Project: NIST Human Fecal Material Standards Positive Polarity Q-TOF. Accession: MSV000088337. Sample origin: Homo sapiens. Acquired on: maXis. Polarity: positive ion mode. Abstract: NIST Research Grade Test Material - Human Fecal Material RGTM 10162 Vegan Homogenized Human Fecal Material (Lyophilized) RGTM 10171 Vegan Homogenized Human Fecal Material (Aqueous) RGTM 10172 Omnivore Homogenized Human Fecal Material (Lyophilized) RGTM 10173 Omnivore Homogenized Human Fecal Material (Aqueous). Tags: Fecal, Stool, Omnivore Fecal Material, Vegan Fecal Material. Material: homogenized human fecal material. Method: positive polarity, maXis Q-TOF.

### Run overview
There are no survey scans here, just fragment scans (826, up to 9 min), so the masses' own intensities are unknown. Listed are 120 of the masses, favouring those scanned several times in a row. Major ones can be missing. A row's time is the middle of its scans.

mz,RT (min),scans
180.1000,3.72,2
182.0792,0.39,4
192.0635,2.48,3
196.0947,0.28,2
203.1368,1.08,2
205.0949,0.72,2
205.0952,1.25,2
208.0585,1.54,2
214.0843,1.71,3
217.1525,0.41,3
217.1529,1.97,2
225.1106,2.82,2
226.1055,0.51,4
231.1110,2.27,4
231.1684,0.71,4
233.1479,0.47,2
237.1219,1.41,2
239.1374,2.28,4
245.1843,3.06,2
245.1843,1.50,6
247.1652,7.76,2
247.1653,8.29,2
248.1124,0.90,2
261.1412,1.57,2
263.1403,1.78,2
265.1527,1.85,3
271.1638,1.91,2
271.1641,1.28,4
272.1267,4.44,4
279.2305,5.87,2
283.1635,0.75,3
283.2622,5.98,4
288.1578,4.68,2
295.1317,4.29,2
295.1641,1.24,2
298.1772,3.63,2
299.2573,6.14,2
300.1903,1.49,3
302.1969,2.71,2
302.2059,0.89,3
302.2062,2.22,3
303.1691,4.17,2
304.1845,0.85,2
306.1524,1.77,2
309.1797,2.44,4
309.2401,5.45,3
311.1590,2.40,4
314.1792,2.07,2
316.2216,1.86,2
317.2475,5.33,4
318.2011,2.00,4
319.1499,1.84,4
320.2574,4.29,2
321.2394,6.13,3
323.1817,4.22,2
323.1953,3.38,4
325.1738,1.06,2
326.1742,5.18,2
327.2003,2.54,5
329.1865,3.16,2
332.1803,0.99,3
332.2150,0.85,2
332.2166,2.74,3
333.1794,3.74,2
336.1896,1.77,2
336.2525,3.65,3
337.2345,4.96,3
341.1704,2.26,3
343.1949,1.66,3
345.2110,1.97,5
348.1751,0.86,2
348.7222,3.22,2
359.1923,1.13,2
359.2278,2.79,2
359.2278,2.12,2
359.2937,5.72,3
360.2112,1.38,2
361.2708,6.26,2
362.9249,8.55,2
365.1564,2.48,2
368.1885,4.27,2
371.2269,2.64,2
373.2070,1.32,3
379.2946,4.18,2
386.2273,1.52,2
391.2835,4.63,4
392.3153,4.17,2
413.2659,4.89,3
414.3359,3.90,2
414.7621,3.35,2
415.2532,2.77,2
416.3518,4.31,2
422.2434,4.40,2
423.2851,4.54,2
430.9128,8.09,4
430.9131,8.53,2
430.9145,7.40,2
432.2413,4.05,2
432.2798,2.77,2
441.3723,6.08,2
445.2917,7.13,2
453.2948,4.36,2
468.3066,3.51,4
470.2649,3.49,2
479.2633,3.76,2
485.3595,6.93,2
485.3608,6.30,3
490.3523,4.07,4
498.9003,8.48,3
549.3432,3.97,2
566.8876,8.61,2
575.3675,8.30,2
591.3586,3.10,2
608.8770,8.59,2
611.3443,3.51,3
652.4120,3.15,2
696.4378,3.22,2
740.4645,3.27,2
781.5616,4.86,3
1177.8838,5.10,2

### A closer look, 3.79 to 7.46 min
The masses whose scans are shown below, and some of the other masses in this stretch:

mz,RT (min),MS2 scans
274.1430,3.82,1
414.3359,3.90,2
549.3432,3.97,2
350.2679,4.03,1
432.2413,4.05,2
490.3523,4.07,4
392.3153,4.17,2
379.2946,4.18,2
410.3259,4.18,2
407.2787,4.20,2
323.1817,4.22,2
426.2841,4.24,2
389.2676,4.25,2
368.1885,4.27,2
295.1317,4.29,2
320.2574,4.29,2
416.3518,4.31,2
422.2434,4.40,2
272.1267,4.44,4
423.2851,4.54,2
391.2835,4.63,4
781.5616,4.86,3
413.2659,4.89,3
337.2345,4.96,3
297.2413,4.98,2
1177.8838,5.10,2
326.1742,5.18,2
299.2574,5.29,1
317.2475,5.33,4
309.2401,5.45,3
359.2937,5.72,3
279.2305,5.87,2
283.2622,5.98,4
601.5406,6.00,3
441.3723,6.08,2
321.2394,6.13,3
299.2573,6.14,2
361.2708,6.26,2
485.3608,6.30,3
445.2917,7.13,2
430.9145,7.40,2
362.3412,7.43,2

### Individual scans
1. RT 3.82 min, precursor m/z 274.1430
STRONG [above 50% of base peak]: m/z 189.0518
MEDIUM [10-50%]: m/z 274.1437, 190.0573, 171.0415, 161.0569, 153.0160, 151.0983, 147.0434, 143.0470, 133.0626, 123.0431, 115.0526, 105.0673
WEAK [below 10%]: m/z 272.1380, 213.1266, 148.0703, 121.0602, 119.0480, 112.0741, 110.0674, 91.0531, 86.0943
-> [M+H]+ of C16H19NO3; best candidate, uncertain: O=C(C=CC=Cc1ccc(O)c(O)c1)N1CCCCC1.
Peaks:
  86.0943: C5H12N+
  91.0531: C7H7+
  105.0673: C8H9+
  112.0741: C6H10NO+
  115.0526: C9H7+
  119.0480: C8H7O+
  123.0431: C7H7O2+
  133.0626: C9H9O+
  143.0470: C10H7O+
  147.0434: C9H7O2+
  161.0569: C10H9O2+
  171.0415: C11H7O2+
  189.0518: C11H9O3+
  213.1266: C15H17O+
Ranked candidates for C16H19NO3 [M+H]+:
  O=C(C=CC=Cc1ccc(O)c(O)c1)N1CCCCC1, p=0.62
  O=C(C=CC=Cc1cccc(O)c1O)N1CCCCC1 (in silico), p=0.03
  other, p=0.35

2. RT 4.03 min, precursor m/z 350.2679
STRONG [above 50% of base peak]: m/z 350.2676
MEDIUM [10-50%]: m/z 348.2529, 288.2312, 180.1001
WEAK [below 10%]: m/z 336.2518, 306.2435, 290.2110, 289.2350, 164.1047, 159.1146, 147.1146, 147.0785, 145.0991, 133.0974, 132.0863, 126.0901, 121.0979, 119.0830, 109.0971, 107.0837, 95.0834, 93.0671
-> Ion C21H36NO3+, likely [M+H]+ of C21H35NO3; structure open.
Peaks:
  95.0834: C7H11+
  107.0837: C8H11+
  119.0830: C9H11+
  126.0901: C7H12NO+
  145.0991: C11H13+
  147.0785: C10H11O+
  147.1146: C11H15+
  159.1146: C12H15+
  164.1047: C10H14NO+
  180.1001: C10H14NO2+
  288.2312: C19H30NO+
  336.2518: C20H34NO3+
  350.2676: C21H36NO3+ precursor
Ranked candidates for C21H32O3 [M+NH4]+:
  oxymetholone, CC12CC(=CO)C(=O)CC1CCC1C2CCC2(C)C1CCC2(C)O, p=0.12
  Alfaxalone, CC(=O)C1CCC2C3CCC4CC(O)CCC4(C)C3C(=O)CC12C, p=0.05
  other, p=0.83

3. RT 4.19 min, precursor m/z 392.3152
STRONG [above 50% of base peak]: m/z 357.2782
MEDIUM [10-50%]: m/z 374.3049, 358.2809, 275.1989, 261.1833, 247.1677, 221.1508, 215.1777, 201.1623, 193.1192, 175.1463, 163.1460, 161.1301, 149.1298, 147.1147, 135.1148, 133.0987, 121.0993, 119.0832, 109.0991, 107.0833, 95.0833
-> Ion formula C24H42NO3+; adduct and structure open.
Peaks:
  95.0833: C7H11+
  107.0833: C8H11+
  109.0991: C8H13+
  119.0832: C9H11+
  121.0993: C9H13+
  133.0987: C10H13+
  135.1148: C10H15+
  147.1147: C11H15+
  149.1298: C11H17+
  161.1301: C12H17+
  163.1460: C12H19+
  175.1463: C13H19+
  193.1192: C12H17O2+
  201.1623: C15H21+
  215.1777: C16H23+
  221.1508: C14H21O2+
  247.1677: C16H23O2+
  261.1833: C17H25O2+
  275.1989: C18H27O2+

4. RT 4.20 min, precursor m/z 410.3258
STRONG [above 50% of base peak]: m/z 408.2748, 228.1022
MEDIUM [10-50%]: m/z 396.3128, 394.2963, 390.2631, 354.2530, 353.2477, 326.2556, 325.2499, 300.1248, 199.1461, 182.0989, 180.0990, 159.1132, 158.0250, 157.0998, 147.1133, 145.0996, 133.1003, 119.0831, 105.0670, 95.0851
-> Best ion formula, uncertain: C24H44NO4+. A better scan would help confirm this.

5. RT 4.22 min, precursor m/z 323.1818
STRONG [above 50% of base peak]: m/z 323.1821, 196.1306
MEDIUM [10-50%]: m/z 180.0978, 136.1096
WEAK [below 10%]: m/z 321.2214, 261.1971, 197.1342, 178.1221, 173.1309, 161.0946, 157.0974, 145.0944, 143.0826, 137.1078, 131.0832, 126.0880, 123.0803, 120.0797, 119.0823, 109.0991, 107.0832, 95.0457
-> Small ions: 173.1309 C13H17+, 145.0944 C6H13N2O2+, 123.0803 C8H11O+, 120.0797 C8H10N+.

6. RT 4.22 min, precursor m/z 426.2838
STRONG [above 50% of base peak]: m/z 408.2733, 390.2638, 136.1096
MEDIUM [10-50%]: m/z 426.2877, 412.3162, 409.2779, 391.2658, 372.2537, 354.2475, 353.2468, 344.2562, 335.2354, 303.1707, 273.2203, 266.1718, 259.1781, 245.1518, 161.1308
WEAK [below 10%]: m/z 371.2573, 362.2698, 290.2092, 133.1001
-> Ion C23H40NO6+, likely [M+H]+ of C23H39NO6; structure open.
Peaks:
  133.1001: C10H13+
  136.1096: C9H14N+
  161.1308: C12H17+
  266.1718: C15H24NO3+
  273.2203: C19H29O+
  290.2092: C18H28NO2+
  344.2562: C22H34NO2+
  408.2733: C23H38NO5+

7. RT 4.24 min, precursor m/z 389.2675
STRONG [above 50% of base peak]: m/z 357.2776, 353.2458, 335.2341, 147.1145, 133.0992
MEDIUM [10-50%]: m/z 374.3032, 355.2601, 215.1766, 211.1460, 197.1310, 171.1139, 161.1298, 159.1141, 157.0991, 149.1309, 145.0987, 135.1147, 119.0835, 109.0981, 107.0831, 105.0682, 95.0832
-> Ion formula C24H37O4+; adduct and structure open.
Peaks:
  95.0832: C7H11+
  105.0682: C8H9+
  107.0831: C8H11+
  119.0835: C9H11+
  133.0992: C10H13+
  135.1147: C10H15+
  145.0987: C11H13+
  147.1145: C11H15+
  149.1309: C11H17+
  157.0991: C12H13+
  159.1141: C12H15+
  161.1298: C12H17+
  171.1139: C13H15+
  197.1310: C15H17+
  211.1460: C16H19+
  215.1766: C16H23+
  335.2341: C24H31O+
  353.2458: C24H33O2+

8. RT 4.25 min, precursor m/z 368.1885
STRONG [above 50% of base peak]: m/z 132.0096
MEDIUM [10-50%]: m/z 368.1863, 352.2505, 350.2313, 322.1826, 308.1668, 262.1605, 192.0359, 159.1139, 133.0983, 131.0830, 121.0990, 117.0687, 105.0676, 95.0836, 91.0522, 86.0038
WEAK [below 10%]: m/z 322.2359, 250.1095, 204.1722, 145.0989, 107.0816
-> Ion C19H30NO4S+, likely [M+H]+ of C19H29NO4S; structure open.
Peaks:
  86.0038: C3H4NS+
  91.0522: C7H7+
  95.0836: C7H11+
  105.0676: C8H9+
  117.0687: C9H9+
  121.0990: C9H13+
  131.0830: C10H11+
  132.0096: C4H6NO2S+
  133.0983: C10H13+
  145.0989: C11H13+
  159.1139: C12H15+
  204.1722: C14H22N+
  250.1095: C10H20NO4S+
  262.1605: C16H24NS+
  308.1668: C17H26NO2S+
  322.1826: C18H28NO2S+
  368.1863: C19H30NO4S+ precursor

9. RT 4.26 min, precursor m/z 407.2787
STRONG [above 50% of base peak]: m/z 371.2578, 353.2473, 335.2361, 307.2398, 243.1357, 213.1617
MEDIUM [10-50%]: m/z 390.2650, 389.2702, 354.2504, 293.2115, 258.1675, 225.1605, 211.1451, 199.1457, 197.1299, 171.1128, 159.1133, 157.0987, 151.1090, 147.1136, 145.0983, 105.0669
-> Likely 3-alpha-7-beta-12-keto, CC(CCC(=O)O)C1CCC2C3C(O)CC4CC(O)CCC4(C)C3CC(=O)C12C (C24H38O5, [M+H]+). Likely class: Steroids and steroid derivatives.
Peaks:
  145.0983: C11H13+
  151.1090: C10H15O+
  157.0987: C12H13+
  197.1299: C15H17+
  199.1457: C15H19+
  211.1451: C16H19+
  213.1617: C16H21+
  307.2398: C23H31+
  335.2361: C24H31O+
Ranked candidates for C24H38O5 [M+H]+:
  3-alpha-7-beta-12-keto, CC(CCC(=O)O)C1CCC2C3C(O)CC4CC(O)CCC4(C)C3CC(=O)C12C, p=0.71
  other, p=0.29

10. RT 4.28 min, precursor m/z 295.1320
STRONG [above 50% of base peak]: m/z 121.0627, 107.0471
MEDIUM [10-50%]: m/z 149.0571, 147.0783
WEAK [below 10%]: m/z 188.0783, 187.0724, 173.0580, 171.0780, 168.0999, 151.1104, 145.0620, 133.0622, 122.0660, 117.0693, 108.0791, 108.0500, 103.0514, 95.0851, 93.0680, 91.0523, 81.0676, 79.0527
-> Ion C19H19O3+, likely [M+H]+ of C19H18O3; structure open.
Peaks:
  79.0527: C6H7+
  91.0523: C7H7+
  93.0680: C7H9+
  107.0471: C7H7O+
  121.0627: C8H9O+
  145.0620: C10H9O+
  147.0783: C10H11O+
  149.0571: C9H9O2+
  171.0780: C12H11O+
  173.0580: C11H9O2+

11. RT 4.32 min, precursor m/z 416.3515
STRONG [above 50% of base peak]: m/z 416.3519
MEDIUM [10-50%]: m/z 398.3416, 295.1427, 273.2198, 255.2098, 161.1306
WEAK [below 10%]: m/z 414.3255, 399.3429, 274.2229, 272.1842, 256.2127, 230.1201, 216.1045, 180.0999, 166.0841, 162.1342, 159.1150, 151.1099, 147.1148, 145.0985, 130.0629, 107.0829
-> Ion formula C27H46NO2+; adduct and structure open.
Peaks:
  130.0629: C9H8N+
  145.0985: C11H13+
  147.1148: C11H15+
  151.1099: C10H15O+
  159.1150: C12H15+
  161.1306: C12H17+
  166.0841: C9H12NO2+
  180.0999: C10H14NO2+
  255.2098: C19H27+
  273.2198: C19H29O+
  416.3519: C27H46NO2+ precursor

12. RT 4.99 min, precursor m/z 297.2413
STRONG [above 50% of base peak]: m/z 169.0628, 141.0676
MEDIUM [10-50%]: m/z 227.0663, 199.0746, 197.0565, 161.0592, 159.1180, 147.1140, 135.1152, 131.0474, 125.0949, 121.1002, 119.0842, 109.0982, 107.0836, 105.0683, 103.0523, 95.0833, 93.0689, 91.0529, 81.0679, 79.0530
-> Ion formula C18H33O3+; adduct and structure open. A better scan would help confirm this. Some main peaks are unassigned, so the spectrum may be mixed.

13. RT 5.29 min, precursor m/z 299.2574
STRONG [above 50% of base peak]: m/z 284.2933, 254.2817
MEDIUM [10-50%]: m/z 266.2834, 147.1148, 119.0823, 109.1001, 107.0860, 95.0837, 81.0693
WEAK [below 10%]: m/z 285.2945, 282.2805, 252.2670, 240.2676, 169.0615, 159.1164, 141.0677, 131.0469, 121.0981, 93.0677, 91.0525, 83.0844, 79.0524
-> Ion formula C18H35O3+; adduct and structure open. A better scan would help confirm this. Some main peaks are unassigned, so the spectrum may be mixed.

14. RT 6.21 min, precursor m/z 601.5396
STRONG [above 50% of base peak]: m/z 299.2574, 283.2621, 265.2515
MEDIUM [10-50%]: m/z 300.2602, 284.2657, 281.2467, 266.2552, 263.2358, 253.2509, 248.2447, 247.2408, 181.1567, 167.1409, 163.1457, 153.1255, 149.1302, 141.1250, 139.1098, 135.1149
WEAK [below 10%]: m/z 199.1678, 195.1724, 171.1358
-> Best ion formula, uncertain: C36H73O6+. Likely class: Fatty Acyls.
Peaks:
  135.1149: C10H15+
  139.1098: C9H15O+
  141.1250: C9H17O+
  149.1302: C11H17+
  153.1255: C10H17O+
  163.1457: C12H19+
  167.1409: C11H19O+
  171.1358: C10H19O2+
  181.1567: C12H21O+
  195.1724: C13H23O+
  199.1678: C12H23O2+
  247.2408: C18H31+
  253.2509: C17H33O+
  263.2358: C18H31O+
  265.2515: C18H33O+
  281.2467: C18H33O2+
  283.2621: C18H35O2+
  299.2574: C18H35O3+

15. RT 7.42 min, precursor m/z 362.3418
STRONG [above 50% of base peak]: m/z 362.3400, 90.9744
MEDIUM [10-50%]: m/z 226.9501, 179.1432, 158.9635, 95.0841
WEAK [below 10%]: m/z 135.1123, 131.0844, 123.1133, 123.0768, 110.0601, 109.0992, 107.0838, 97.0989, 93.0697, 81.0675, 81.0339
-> Best ion formula, uncertain: C24H44NO+. Some main peaks are unassigned, so the spectrum may be mixed.

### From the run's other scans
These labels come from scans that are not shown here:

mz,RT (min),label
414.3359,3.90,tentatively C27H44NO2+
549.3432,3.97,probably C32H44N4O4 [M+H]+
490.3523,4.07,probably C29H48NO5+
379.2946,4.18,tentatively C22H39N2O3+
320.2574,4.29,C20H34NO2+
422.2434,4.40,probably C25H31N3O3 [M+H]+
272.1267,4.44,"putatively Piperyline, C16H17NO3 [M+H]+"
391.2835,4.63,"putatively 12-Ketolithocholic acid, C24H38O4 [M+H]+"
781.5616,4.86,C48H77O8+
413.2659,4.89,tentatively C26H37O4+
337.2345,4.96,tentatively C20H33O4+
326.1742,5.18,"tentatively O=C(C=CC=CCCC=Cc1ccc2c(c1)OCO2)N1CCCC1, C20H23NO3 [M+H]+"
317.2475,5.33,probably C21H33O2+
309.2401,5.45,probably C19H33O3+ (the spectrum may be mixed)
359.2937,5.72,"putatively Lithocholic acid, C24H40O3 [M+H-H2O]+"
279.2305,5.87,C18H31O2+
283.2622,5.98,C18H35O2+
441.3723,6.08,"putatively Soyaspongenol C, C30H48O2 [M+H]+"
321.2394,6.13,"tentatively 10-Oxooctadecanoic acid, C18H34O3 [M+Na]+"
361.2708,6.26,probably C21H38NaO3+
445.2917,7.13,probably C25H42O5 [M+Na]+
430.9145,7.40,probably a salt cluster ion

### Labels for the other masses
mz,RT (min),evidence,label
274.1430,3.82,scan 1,"tentatively O=C(C=CC=Cc1ccc(O)c(O)c1)N1CCCCC1, C16H19NO3 [M+H]+"
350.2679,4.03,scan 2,probably C21H35NO3 [M+H]+
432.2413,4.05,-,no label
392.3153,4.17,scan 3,C24H42NO3+
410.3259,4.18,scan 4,tentatively C24H44NO4+
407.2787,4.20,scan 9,"likely 3-alpha-7-beta-12-keto, C24H38O5 [M+H]+"
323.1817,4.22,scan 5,no label
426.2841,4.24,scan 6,probably C23H39NO6 [M+H]+
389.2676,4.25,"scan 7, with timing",probably [M+H-H2O]+ of the molecule that gives 407.2787 (likely 3-alpha-7-beta-12-keto)
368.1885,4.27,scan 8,probably C19H29NO4S [M+H]+
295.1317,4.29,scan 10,probably C19H18O3 [M+H]+
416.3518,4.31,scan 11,C27H46NO2+
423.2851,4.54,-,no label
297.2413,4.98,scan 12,probably C18H33O3+ (the spectrum may be mixed)
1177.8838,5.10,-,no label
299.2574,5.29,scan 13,probably C18H35O3+ (the spectrum may be mixed)
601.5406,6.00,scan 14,tentatively C36H73O6+
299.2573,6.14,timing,probably [M+H]+ of the molecule that gives 321.2394 (tentatively 10-Oxooctadecanoic acid)
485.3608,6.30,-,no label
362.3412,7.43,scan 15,tentatively C24H44NO+ (the spectrum may be mixed)

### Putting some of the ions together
- At 4.20 min, 2 masses probably come from one molecule, likely 3-alpha-7-beta-12-keto (C24H38O5): 407.2787 [M+H]+ and 389.2676 [M+H-H2O]+.
- At 6.13 min, 2 masses probably come from one molecule, tentatively 10-Oxooctadecanoic acid (C18H34O3): 321.2394 [M+Na]+ and 299.2573 [M+H]+.